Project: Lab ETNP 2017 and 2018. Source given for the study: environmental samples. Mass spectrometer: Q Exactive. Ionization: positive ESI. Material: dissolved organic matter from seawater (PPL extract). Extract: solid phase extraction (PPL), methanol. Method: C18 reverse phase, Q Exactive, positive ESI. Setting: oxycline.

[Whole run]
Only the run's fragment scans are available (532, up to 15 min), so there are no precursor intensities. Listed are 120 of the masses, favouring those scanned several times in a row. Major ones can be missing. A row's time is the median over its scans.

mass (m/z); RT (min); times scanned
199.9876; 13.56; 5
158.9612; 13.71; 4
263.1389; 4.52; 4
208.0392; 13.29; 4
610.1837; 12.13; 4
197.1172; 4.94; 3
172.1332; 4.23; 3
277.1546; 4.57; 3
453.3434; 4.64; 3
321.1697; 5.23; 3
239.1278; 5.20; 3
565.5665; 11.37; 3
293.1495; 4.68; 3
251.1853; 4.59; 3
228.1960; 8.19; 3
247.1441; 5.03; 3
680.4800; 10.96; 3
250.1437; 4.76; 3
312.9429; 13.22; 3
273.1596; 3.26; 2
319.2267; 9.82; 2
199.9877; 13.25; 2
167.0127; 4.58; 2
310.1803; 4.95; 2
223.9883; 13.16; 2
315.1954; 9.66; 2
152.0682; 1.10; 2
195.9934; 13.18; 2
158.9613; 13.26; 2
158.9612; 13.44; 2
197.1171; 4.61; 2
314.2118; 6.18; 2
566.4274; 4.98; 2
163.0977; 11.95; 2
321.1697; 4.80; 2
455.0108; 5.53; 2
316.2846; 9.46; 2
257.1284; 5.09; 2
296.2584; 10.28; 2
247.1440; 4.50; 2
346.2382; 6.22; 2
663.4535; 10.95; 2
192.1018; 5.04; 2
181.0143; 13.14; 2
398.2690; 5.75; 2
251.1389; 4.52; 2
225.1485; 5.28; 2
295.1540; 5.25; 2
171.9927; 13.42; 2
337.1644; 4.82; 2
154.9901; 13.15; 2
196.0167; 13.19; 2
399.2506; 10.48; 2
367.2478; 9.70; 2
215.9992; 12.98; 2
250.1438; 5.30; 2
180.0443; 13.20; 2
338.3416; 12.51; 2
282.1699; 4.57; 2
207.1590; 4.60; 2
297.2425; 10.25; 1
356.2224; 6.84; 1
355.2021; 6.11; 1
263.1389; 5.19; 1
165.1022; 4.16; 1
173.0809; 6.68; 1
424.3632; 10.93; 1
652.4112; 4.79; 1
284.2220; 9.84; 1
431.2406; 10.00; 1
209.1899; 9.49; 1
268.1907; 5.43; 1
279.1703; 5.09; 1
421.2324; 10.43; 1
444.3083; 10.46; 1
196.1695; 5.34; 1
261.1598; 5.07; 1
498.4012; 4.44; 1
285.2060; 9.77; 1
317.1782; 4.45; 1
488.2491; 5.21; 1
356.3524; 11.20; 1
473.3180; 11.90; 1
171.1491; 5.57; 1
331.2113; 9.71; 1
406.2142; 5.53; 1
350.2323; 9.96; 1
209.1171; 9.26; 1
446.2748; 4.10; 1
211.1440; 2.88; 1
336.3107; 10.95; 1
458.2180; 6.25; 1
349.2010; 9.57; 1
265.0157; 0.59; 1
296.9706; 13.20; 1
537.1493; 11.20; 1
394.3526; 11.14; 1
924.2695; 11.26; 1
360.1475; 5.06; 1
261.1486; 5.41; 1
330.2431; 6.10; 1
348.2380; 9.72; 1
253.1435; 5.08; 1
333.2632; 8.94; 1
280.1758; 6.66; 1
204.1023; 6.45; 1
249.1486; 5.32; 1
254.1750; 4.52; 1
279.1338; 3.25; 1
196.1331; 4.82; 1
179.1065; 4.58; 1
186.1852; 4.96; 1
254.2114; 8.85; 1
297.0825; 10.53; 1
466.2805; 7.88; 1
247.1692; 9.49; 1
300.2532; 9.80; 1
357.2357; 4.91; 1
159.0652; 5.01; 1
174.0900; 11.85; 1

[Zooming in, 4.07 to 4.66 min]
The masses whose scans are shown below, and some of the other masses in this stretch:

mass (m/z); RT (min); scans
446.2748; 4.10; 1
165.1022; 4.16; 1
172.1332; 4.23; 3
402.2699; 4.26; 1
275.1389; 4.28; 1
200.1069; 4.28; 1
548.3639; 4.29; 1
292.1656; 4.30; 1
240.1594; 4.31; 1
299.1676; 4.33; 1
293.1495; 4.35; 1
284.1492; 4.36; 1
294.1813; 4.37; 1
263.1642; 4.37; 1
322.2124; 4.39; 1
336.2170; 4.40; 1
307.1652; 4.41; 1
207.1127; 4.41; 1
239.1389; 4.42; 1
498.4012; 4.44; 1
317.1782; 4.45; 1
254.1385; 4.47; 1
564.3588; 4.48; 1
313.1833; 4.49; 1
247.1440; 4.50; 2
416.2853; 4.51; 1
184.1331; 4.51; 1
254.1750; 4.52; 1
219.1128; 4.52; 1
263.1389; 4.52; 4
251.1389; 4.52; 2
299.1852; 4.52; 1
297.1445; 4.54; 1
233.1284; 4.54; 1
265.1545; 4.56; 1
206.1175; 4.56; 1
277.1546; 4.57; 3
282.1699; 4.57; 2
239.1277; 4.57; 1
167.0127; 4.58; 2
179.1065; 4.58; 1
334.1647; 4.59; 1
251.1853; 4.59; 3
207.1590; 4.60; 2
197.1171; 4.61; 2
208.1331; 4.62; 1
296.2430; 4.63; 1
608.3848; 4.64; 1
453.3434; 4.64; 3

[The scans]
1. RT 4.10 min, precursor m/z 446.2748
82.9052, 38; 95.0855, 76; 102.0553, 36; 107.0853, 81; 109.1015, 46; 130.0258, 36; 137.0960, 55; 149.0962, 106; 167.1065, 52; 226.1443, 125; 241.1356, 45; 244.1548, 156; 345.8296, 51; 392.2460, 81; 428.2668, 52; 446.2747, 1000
Ion formula probably C22H40NO8+. This scan alone may not settle the call. (p = 0.71).
Assigned peaks:
95.0855 C7H11+
102.0553 C4H8NO2+
107.0853 C8H11+
109.1015 C8H13+
137.0960 C9H13O+
149.0962 C10H13O+
167.1065 C10H15O2+
226.1443 C12H20NO3+
244.1548 C12H22NO4+
446.2747 C22H40NO8+ (precursor)

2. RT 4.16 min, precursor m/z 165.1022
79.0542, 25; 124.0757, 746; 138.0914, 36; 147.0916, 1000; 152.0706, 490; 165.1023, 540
Composition C9H13N2O+; not identified further. (p = 1.00).
Assigned peaks:
124.0757 C7H10NO+ loss of C2H3N
147.0916 C9H11N2+ loss of H2O
165.1023 C9H13N2O+ (precursor)

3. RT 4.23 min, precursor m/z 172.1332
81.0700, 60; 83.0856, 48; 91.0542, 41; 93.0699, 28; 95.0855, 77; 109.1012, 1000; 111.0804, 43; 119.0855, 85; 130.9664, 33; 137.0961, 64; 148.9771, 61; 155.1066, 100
Likely formula C9H14O2 ([M+NH4]+, ion C9H18NO2+). (p = 0.83).
Assigned peaks:
81.0700 C6H9+ loss of C3H9NO2
83.0856 C6H11+ loss of C3H7NO2
91.0542 C7H7+
95.0855 C7H11+ loss of C2H7NO2
109.1012 C8H13+ loss of CH5NO2
111.0804 C7H11O+ loss of C2H7NO
119.0855 C9H11+ loss of 2 H2O + NH3
137.0961 C9H13O+ loss of H2O + NH3
155.1066 C9H15O2+ loss of NH3

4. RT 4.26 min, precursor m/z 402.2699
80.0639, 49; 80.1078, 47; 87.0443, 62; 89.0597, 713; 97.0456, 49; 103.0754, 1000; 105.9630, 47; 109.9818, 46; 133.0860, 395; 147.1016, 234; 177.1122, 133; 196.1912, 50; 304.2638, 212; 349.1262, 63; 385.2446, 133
Likely COCCOCCOCCOCCOCCOCCOCCOCCO (C17H36O9, [M+NH4]+). (p = 0.75). Likely class: Organooxygen compounds.
Chance of each structure for C17H36O9 [M+NH4]+:
COCCOCCOCCOCCOCCOCCOCCOCCO: 0.75
something else: 0.25
Assigned peaks:
87.0443 C4H7O2+
89.0597 C4H9O2+
103.0754 C5H11O2+ (*CCOCCOC)
133.0860 C6H13O3+
147.1016 C7H15O3+ (*CCOCCOCCOC)
177.1122 C8H17O4+
385.2446 C17H37O9+ loss of NH3

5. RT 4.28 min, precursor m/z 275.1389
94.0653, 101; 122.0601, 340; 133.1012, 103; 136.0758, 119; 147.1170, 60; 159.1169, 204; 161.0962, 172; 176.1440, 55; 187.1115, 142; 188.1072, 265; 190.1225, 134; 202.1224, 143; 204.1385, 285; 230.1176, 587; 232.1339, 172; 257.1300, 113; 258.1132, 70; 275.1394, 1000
Composition C15H19N2O3+; not identified further. (p = 1.00).
Assigned peaks:
94.0653 C6H8N+
122.0601 C7H8NO+
133.1012 C10H13+
136.0758 C8H10NO+
147.1170 C11H15+
159.1169 C12H15+
161.0962 C11H13O+
176.1440 C12H18N+ loss of C3HNO3
187.1115 C13H15O+ loss of C2H4N2O2
188.1072 C12H14NO+ loss of C3H5NO2
190.1225 C12H16NO+ loss of C3H3NO2
202.1224 C13H16NO+ loss of C2H3NO2
204.1385 C13H18NO+ loss of C2HNO2
230.1176 C14H16NO2+ loss of CH3NO
232.1339 C14H18NO2+ loss of HNCO
258.1132 C15H16NO3+ loss of NH3
275.1394 C15H19N2O3+ (precursor)

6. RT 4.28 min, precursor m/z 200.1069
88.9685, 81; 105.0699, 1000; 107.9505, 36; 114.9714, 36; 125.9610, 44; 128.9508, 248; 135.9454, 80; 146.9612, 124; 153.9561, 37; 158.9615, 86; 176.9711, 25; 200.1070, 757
Ion formula probably C13H14NO+. (p = 0.51).
Chance of each structure for C13H14NO [M]+:
1-[(3-methylphenyl)methyl]pyridin-1-ium-3-ol, Cc1cccc(C[n+]2cccc(O)c2)c1: 0.18
1-(2-phenylethyl)pyridin-1-ium-3-ol, Oc1ccc[n+](CCc2ccccc2)c1: 0.14
1-[(2-methylphenyl)methyl]pyridin-1-ium-3-ol, Cc1ccccc1C[n+]1cccc(O)c1: 0.06
something else: 0.62
Assigned peaks:
105.0699 C8H9+ loss of C5H5NO
200.1070 C13H14NO+ (precursor)

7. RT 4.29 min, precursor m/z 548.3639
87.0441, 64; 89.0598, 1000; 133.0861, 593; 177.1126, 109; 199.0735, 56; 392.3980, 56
Likely formula C24H50O12 ([M+NH4]+, ion C24H54NO12+). (p = 0.93).
Chance of each structure for C24H50O12 [M+NH4]+:
CCOCCOCCOCCOCCOCCOCCOCCOCCOCCOCCOCCO (in silico): 0.13
something else: 0.87
Assigned peaks:
87.0441 C4H7O2+
89.0598 C4H9O2+
133.0861 C6H13O3+
177.1126 C8H17O4+

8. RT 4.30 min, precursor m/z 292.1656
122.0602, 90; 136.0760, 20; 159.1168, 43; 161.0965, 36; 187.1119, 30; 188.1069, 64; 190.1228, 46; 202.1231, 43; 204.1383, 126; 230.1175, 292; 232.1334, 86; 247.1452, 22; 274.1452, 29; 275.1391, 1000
Composition C15H22N3O3+; not identified further. (p = 0.99).
Assigned peaks:
122.0602 C7H8NO+
159.1168 C12H15+
188.1069 C12H14NO+
190.1228 C12H16NO+
202.1231 C13H16NO+ loss of C2H6N2O2
204.1383 C13H18NO+ loss of C2H4N2O2
230.1175 C14H16NO2+ loss of CH6N2O
232.1334 C14H18NO2+ loss of CH4N2O
275.1391 C15H19N2O3+ loss of NH3

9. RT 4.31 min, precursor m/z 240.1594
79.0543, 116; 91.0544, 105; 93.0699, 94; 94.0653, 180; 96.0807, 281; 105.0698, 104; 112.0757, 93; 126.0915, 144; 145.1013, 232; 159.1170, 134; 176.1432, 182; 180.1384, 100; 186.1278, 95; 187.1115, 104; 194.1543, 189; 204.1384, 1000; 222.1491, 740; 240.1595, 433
Likely formula C13H21NO3 ([M+H]+, ion C13H22NO3+). (p = 0.71).
Assigned peaks:
79.0543 C6H7+
91.0544 C7H7+
93.0699 C7H9+
94.0653 C6H8N+
96.0807 C6H10N+
105.0698 C8H9+
112.0757 C6H10NO+
126.0915 C7H12NO+
145.1013 C11H13+
159.1170 C12H15+
176.1432 C12H18N+ loss of CH2O2 + H2O
180.1384 C11H18NO+ loss of C2H4O2
186.1278 C13H16N+ loss of 3 H2O
187.1115 C13H15O+ loss of 2 H2O + NH3
194.1543 C12H20NO+ loss of CH2O2
204.1384 C13H18NO+ loss of 2 H2O
222.1491 C13H20NO2+ loss of H2O
240.1595 C13H22NO3+ (precursor)

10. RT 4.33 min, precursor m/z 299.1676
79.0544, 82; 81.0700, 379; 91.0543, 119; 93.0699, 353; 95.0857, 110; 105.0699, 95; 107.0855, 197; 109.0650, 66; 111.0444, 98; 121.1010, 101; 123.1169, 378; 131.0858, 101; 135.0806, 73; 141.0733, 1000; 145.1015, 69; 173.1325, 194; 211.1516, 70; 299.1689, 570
Level 4: C16H27O3S+.
Assigned peaks:
79.0544 C6H7+
81.0700 C6H9+
91.0543 C7H7+
93.0699 C7H9+
95.0857 C7H11+
105.0699 C8H9+
107.0855 C8H11+
109.0650 C7H9O+
111.0444 C6H7O2+
121.1010 C9H13+
123.1169 C9H15+
131.0858 C10H11+
135.0806 C9H11O+
141.0733 C8H13S+
145.1015 C11H13+
173.1325 C13H17+
211.1516 C13H23S+ loss of C3H4O3
299.1689 C16H27O3S+ (precursor)

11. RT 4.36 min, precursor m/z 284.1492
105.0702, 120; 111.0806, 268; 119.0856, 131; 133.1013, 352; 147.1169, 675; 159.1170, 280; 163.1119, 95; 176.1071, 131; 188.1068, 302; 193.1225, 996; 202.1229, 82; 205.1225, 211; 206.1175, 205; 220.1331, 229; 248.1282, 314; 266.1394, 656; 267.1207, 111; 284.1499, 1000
Composition C14H22NO5+; not identified further. (p = 0.99).
Assigned peaks:
105.0702 C8H9+
111.0806 C7H11O+
119.0856 C9H11+
133.1013 C10H13+
147.1169 C11H15+
159.1170 C12H15+
163.1119 C11H15O+
176.1071 C11H14NO+
188.1068 C12H14NO+
193.1225 C12H17O2+ loss of C2H5NO3
202.1229 C13H16NO+
205.1225 C13H17O2+ loss of CH5NO3
206.1175 C12H16NO2+ loss of C2H6O3
220.1331 C13H18NO2+ loss of CH2O2 + H2O
248.1282 C14H18NO3+ loss of 2 H2O
266.1394 C14H20NO4+ loss of H2O
284.1499 C14H22NO5+ (precursor)

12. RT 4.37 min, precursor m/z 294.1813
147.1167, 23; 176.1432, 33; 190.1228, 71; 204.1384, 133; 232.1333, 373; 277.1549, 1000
Composition C15H24N3O3+; not identified further. (p = 0.99).
Assigned peaks:
190.1228 C12H16NO+
204.1384 C13H18NO+ loss of C2H6N2O2
232.1333 C14H18NO2+ loss of CH6N2O
277.1549 C15H21N2O3+ loss of NH3

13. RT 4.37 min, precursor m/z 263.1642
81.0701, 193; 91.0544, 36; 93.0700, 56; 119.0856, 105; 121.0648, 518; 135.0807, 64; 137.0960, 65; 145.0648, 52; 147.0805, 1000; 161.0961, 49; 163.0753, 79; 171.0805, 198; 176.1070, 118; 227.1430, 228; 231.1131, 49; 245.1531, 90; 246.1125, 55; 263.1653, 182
Likely formula C16H22O3 ([M+H]+, ion C16H23O3+). (p = 0.82).
Assigned peaks:
81.0701 C6H9+
93.0700 C7H9+
119.0856 C9H11+
121.0648 C8H9O+
135.0807 C9H11O+
137.0960 C9H13O+
145.0648 C10H9O+
147.0805 C10H11O+
161.0961 C11H13O+
163.0753 C10H11O2+
227.1430 C16H19O+ loss of 2 H2O
245.1531 C16H21O2+ loss of H2O
263.1653 C16H23O3+ (precursor)

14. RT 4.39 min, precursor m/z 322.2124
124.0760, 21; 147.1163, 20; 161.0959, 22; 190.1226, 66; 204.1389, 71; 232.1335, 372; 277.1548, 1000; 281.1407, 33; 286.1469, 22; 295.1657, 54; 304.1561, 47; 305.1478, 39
Mass differences fit C2H7N to 277.1548. Ranked ion formulas (unconfirmed): C17H28N3O3+, score 0.69. The first would be C17H27N3O3 as [M+H]+. If C17H28N3O3+: fragment formulas: 277.1548 C15H21N2O3+, 232.1335 C14H18NO2+, 204.1389 C13H18NO+, 190.1226 C12H16NO+.

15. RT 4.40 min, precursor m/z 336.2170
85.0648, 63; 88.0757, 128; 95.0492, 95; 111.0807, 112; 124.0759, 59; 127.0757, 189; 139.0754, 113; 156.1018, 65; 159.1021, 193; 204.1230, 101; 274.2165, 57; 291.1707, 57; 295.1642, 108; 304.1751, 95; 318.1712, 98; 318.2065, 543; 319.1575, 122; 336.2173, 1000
Composition C19H30NO4+; not identified further. (p = 0.96).
Assigned peaks:
85.0648 C5H9O+
88.0757 C4H10NO+
95.0492 C6H7O+
111.0807 C7H11O+
124.0759 C7H10NO+
127.0757 C7H11O2+
139.0754 C8H11O2+
156.1018 C8H14NO2+
159.1021 C8H15O3+
204.1230 C9H18NO4+
274.2165 C18H28NO+ loss of CH2O3
318.2065 C19H28NO3+ loss of H2O
336.2173 C19H30NO4+ (precursor)

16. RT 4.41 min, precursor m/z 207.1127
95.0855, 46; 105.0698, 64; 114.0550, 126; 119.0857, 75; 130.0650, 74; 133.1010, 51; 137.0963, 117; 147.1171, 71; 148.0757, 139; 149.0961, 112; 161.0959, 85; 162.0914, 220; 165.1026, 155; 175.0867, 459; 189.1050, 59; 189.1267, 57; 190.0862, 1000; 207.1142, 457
Composition C11H15N2O2+; not identified further. (p = 1.00).
Assigned peaks:
95.0855 C7H11+
105.0698 C8H9+
114.0550 C5H8NO2+ loss of C6H7N
119.0857 C9H11+ loss of C2H4N2O2
130.0650 C9H8N+ loss of C2H7NO2
133.1010 C10H13+ loss of CH2N2O2
137.0963 C9H13O+ loss of C2H2N2O
148.0757 C9H10NO+ loss of C2H5NO
149.0961 C10H13O+ loss of CH2N2O
162.0914 C10H12NO+ loss of CH3NO
165.1026 C9H13N2O+ loss of C2H2O
175.0867 C10H11N2O+ loss of CH4O
190.0862 C11H12NO2+ loss of NH3
207.1142 C11H15N2O2+ (precursor)

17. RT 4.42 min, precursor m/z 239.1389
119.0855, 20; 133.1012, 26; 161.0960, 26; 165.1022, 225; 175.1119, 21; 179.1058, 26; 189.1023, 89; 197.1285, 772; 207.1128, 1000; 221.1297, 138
Likely formula C12H18N2O3 ([M+H]+, ion C12H19N2O3+). (p = 0.92).
Assigned peaks:
165.1022 C9H13N2O+ loss of C3H6O2
189.1023 C11H13N2O+
197.1285 C10H17N2O2+ loss of C2H2O
207.1128 C11H15N2O2+ loss of CH4O

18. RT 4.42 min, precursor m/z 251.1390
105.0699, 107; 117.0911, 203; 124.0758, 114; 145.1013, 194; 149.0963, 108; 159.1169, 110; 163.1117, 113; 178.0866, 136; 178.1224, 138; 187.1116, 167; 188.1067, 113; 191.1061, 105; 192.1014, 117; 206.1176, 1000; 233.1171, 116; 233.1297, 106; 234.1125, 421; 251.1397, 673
Composition C13H19N2O3+; not identified further. (p = 1.00).
Assigned peaks:
105.0699 C8H9+
117.0911 C6H13O2+
124.0758 C7H10NO+
145.1013 C11H13+
149.0963 C10H13O+
159.1169 C12H15+ loss of CH4N2O3
163.1117 C11H15O+ loss of C2H4N2O2
178.0866 C10H12NO2+ loss of C3H7NO
178.1224 C11H16NO+ loss of C2H3NO2
188.1067 C12H14NO+ loss of CH5NO2
191.1061 C12H15O2+ loss of CH4N2O
192.1014 C11H14NO2+ loss of C2H5NO
206.1176 C12H16NO2+ loss of CH3NO
234.1125 C13H16NO3+ loss of NH3
251.1397 C13H19N2O3+ (precursor)

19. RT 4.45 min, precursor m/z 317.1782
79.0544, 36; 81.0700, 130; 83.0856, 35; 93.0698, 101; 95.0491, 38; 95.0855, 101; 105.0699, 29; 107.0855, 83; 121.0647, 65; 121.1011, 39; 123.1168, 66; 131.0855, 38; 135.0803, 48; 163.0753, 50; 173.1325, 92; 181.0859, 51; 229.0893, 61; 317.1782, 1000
Fragments with one fitting formula: 173.1325 C13H17+, 131.0855 C10H11+, 123.1168 C9H15+, 121.1011 C9H13+, 107.0855 C8H11+, 105.0699 C8H9+, 95.0855 C7H11+, 95.0491 C6H7O+, 93.0698 C7H9+, 83.0856 C6H11+, 81.0700 C6H9+, 79.0544 C6H7+. Ranked ion formulas (unconfirmed): C16H29O4S+, score 0.50.

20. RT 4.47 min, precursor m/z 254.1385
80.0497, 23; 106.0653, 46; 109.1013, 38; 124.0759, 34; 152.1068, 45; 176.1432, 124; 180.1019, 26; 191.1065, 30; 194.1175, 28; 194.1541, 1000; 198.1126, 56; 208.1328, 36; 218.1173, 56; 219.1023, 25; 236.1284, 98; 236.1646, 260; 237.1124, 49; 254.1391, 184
Composition C13H20NO4+; not identified further. (p = 0.94).
Assigned peaks:
106.0653 C7H8N+
152.1068 C9H14NO+
176.1432 C12H18N+ loss of CH2O4
198.1126 C10H16NO3+ loss of C3H4O
218.1173 C13H16NO2+ loss of 2 H2O
236.1284 C13H18NO3+ loss of H2O
237.1124 C13H17O4+ loss of NH3
254.1391 C13H20NO4+ (precursor)

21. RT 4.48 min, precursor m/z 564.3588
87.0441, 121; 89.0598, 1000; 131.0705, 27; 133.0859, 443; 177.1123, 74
C24H50O13, [M+NH4]+: dodecaethylene glycol or an isomer (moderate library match). OCCOCCOCCOCCOCCOCCOCCOCCOCCOCCOCCOCCO.
Assigned peaks:
87.0441 C4H7O2+
89.0598 C4H9O2+
131.0705 C6H11O3+
133.0859 C6H13O3+
177.1123 C8H17O4+

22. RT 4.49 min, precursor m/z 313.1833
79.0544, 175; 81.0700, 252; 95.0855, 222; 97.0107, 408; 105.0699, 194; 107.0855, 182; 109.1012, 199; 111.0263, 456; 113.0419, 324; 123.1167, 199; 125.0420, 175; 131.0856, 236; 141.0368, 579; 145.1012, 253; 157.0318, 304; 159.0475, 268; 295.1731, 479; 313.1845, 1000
Ion formula probably C17H29O3S+. (p = 0.85).
Assigned peaks:
79.0544 C6H7+
81.0700 C6H9+
95.0855 C7H11+
97.0107 C5H5S+
105.0699 C8H9+
107.0855 C8H11+
109.1012 C8H13+
111.0263 C6H7S+
113.0419 C6H9S+
123.1167 C9H15+
125.0420 C7H9S+
131.0856 C10H11+
141.0368 C7H9OS+
145.1012 C11H13+
157.0318 C7H9O2S+
159.0475 C7H11O2S+
295.1731 C17H27O2S+ loss of H2O
313.1845 C17H29O3S+ (precursor)

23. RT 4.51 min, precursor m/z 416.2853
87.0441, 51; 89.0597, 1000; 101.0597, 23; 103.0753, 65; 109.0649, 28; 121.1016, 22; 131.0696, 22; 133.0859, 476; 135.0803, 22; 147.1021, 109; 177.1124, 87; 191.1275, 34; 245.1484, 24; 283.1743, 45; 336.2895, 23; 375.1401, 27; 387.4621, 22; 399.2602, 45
Likely formula C18H38O9 ([M+NH4]+, ion C18H42NO9+). (p = 0.97). Likely class: Organooxygen compounds.
Chance of each structure for C18H38O9 [M+NH4]+:
CC(O)COC(C)COCCOCCOCCOCCOCCOCCO (in silico): 0.13
COCCOCCOCCOCCOCCOCCOCCOCCCO: 0.05
COCCOCCOCCOCCOCCOCCOCCOCCOC: 0.05
CC(CO)OCC(C)OCCOCCOCCOCCOCCOCCO (in silico): 0.03
something else: 0.74
Assigned peaks:
87.0441 C4H7O2+
89.0597 C4H9O2+
103.0753 C5H11O2+
133.0859 C6H13O3+
147.1021 C7H15O3+
177.1124 C8H17O4+
283.1743 C12H27O7+
399.2602 C18H39O9+ loss of NH3

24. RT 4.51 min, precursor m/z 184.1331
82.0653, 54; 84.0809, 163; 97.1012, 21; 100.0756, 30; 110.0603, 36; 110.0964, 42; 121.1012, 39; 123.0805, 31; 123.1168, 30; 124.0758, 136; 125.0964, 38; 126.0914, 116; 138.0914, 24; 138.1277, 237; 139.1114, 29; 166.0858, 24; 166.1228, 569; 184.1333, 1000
Likely formula C10H17NO2 ([M+H]+, ion C10H18NO2+). (p = 0.75).
Assigned peaks:
82.0653 C5H8N+
84.0809 C5H10N+
100.0756 C5H10NO+ loss of C5H8O
110.0603 C6H8NO+ loss of C4H10O
110.0964 C7H12N+ loss of C3H6O2
121.1012 C9H13+ loss of CH5NO2
123.0805 C8H11O+ loss of C2H7NO
123.1168 C9H15+ loss of CH3NO2
124.0758 C7H10NO+ loss of C3H8O
125.0964 C8H13O+ loss of C2H5NO
126.0914 C7H12NO+ loss of C3H6O
138.0914 C8H12NO+ loss of C2H6O
138.1277 C9H16N+ loss of CH2O2
139.1114 C9H15O+ loss of CH3NO
166.1228 C10H16NO+ loss of H2O
184.1333 C10H18NO2+ (precursor)

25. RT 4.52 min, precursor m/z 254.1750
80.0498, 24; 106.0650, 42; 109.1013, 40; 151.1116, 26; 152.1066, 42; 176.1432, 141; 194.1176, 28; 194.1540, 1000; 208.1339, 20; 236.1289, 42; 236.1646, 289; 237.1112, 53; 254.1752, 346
Likely formula C14H23NO3 ([M+H]+, ion C14H24NO3+). (p = 0.75).
Assigned peaks:
106.0650 C7H8N+
109.1013 C8H13+
152.1066 C9H14NO+
176.1432 C12H18N+ loss of C2H6O3
194.1540 C12H20NO+ loss of C2H4O2
236.1646 C14H22NO2+ loss of H2O
254.1752 C14H24NO3+ (precursor)

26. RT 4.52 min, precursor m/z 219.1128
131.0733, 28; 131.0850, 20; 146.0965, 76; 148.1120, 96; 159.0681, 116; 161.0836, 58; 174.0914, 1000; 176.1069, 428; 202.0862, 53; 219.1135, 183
Likely formula C12H14N2O2 ([M+H]+, ion C12H15N2O2+). (p = 0.96).
Assigned peaks:
146.0965 C10H12N+ loss of C2H3NO2
148.1120 C10H14N+ loss of C2HNO2
159.0681 C10H9NO+•
174.0914 C11H12NO+ loss of CH3NO
176.1069 C11H14NO+ loss of HNCO
202.0862 C12H12NO2+ loss of NH3
219.1135 C12H15N2O2+ (precursor)

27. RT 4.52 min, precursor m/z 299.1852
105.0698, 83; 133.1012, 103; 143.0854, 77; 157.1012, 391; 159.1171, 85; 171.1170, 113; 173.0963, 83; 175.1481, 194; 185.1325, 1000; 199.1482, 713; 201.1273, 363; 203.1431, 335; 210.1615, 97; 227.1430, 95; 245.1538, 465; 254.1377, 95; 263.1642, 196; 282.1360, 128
Likely formula C16H26O5 ([M+H]+, ion C16H27O5+). (p = 0.92).
Assigned peaks:
105.0698 C8H9+
133.1012 C10H13+
143.0854 C11H11+
157.1012 C12H13+
159.1171 C12H15+
171.1170 C13H15+
175.1481 C13H19+
185.1325 C14H17+
199.1482 C15H19+
201.1273 C14H17O+
203.1431 C14H19O+
227.1430 C16H19O+
245.1538 C16H21O2+ loss of 3 H2O
263.1642 C16H23O3+ loss of 2 H2O

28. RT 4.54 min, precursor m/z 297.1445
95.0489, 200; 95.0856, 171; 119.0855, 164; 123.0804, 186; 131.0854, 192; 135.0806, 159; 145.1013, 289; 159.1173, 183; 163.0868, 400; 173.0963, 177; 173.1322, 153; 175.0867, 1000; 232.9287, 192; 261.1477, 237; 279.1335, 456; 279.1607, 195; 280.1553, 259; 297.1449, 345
Ion formula probably C14H21N2O5+. (p = 0.60).
Assigned peaks:
95.0489 C6H7O+
95.0856 C7H11+
119.0855 C9H11+
123.0804 C8H11O+
131.0854 C10H11+
135.0806 C9H11O+
145.1013 C11H13+
159.1173 C12H15+
163.0868 C9H11N2O+
173.0963 C12H13O+
173.1322 C13H17+
175.0867 C10H11N2O+
279.1335 C14H19N2O4+ loss of H2O
297.1449 C14H21N2O5+ (precursor)

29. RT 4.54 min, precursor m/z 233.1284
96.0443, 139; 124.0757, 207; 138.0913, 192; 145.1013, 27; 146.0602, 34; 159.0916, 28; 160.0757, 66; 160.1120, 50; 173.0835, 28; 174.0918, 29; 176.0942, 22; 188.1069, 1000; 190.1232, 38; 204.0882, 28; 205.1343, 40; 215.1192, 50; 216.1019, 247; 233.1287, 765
Composition C13H17N2O2+; not identified further. (p = 1.00).
Assigned peaks:
96.0443 C5H6NO+
124.0757 C7H10NO+
138.0913 C8H12NO+ loss of C5H5NO
160.0757 C10H10NO+ loss of C3H7NO
160.1120 C11H14N+ loss of C2H3NO2
188.1069 C12H14NO+ loss of CH3NO
205.1343 C12H17N2O+ loss of CO
216.1019 C13H14NO2+ loss of NH3
233.1287 C13H17N2O2+ (precursor)

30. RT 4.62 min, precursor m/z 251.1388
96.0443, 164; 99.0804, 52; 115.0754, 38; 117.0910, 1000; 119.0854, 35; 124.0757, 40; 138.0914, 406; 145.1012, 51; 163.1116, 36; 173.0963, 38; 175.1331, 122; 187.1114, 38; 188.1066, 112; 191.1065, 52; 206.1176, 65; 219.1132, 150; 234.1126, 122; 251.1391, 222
Likely formula C13H18N2O3 ([M+H]+, ion C13H19N2O3+). (p = 0.77).
Chance of each structure for C13H18N2O3 [M+H]+:
Heptabarb, CCC1(C2=CCCCCC2)C(=O)NC(=O)NC1=O: 0.24
something else: 0.76
Assigned peaks:
96.0443 C5H6NO+
99.0804 C6H11O+
117.0910 C6H13O2+
138.0914 C8H12NO+
145.1012 C11H13+
188.1066 C12H14NO+ loss of CH5NO2
191.1065 C12H15O2+ loss of CH4N2O
206.1176 C12H16NO2+ loss of CH3NO
219.1132 C12H15N2O2+ loss of CH4O
234.1126 C13H16NO3+ loss of NH3
251.1391 C13H19N2O3+ (precursor)

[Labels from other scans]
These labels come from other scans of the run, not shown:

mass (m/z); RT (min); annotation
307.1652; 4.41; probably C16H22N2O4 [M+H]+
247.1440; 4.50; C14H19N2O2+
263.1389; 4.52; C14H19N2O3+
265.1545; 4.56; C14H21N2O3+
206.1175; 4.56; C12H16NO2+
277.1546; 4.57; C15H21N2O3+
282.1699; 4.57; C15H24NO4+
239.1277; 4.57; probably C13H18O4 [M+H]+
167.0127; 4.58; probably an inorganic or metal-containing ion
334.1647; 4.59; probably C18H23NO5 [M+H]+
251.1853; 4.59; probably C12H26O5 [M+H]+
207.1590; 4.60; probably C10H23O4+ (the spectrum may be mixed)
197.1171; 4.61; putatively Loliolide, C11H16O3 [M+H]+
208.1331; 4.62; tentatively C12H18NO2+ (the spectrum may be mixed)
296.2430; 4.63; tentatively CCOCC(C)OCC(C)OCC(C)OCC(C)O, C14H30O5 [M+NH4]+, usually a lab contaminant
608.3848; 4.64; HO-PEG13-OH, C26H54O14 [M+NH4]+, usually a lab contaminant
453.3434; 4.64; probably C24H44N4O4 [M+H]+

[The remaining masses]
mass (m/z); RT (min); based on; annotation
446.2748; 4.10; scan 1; tentatively C22H40NO8+
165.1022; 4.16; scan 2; C9H13N2O+
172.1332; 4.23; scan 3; probably C9H14O2 [M+NH4]+
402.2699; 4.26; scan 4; likely COCCOCCOCCOCCOCCOCCOCCOCCO, C17H36O9 [M+NH4]+, usually a lab contaminant
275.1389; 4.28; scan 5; C15H19N2O3+
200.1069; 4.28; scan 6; tentatively C13H14NO+
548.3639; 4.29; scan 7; probably C24H50O12 [M+NH4]+
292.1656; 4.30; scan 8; C15H22N3O3+
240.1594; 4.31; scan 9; probably C13H21NO3 [M+H]+
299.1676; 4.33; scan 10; C16H27O3S+
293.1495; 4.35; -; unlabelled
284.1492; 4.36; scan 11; C14H22NO5+
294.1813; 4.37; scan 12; C15H24N3O3+
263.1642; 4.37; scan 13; probably C16H22O3 [M+H]+
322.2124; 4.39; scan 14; unlabelled
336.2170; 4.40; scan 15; C19H30NO4+
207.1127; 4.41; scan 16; C11H15N2O2+
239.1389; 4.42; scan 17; probably C12H18N2O3 [M+H]+
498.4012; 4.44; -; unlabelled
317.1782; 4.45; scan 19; unlabelled
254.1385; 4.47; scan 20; C13H20NO4+
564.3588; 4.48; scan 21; tentatively dodecaethylene glycol or an isomer, C24H50O13 [M+NH4]+, usually a lab contaminant
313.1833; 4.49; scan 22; tentatively C17H29O3S+
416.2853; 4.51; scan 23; probably C18H38O9 [M+NH4]+
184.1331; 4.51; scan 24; probably C10H17NO2 [M+H]+
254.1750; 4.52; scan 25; probably C14H23NO3 [M+H]+
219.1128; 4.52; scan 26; probably C12H14N2O2 [M+H]+
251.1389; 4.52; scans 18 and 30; probably C13H18N2O3 [M+H]+
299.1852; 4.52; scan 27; probably C16H26O5 [M+H]+
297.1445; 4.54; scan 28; tentatively C14H21N2O5+
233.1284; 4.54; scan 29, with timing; probably [M+H-H2O]+ of the molecule that gives 251.1389 (C13H18N2O3)
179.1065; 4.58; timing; probably [M+H-H2O]+ of the molecule that gives 197.1171 (putatively Loliolide)

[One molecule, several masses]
- At 4.52 min, 2 masses probably come from one molecule, C13H18N2O3: 251.1389 [M+H]+ and 233.1284 [M+H-H2O]+.
- At 4.61 min, 2 masses probably come from one molecule, putatively Loliolide (C11H16O3): 197.1171 [M+H]+ and 179.1065 [M+H-H2O]+.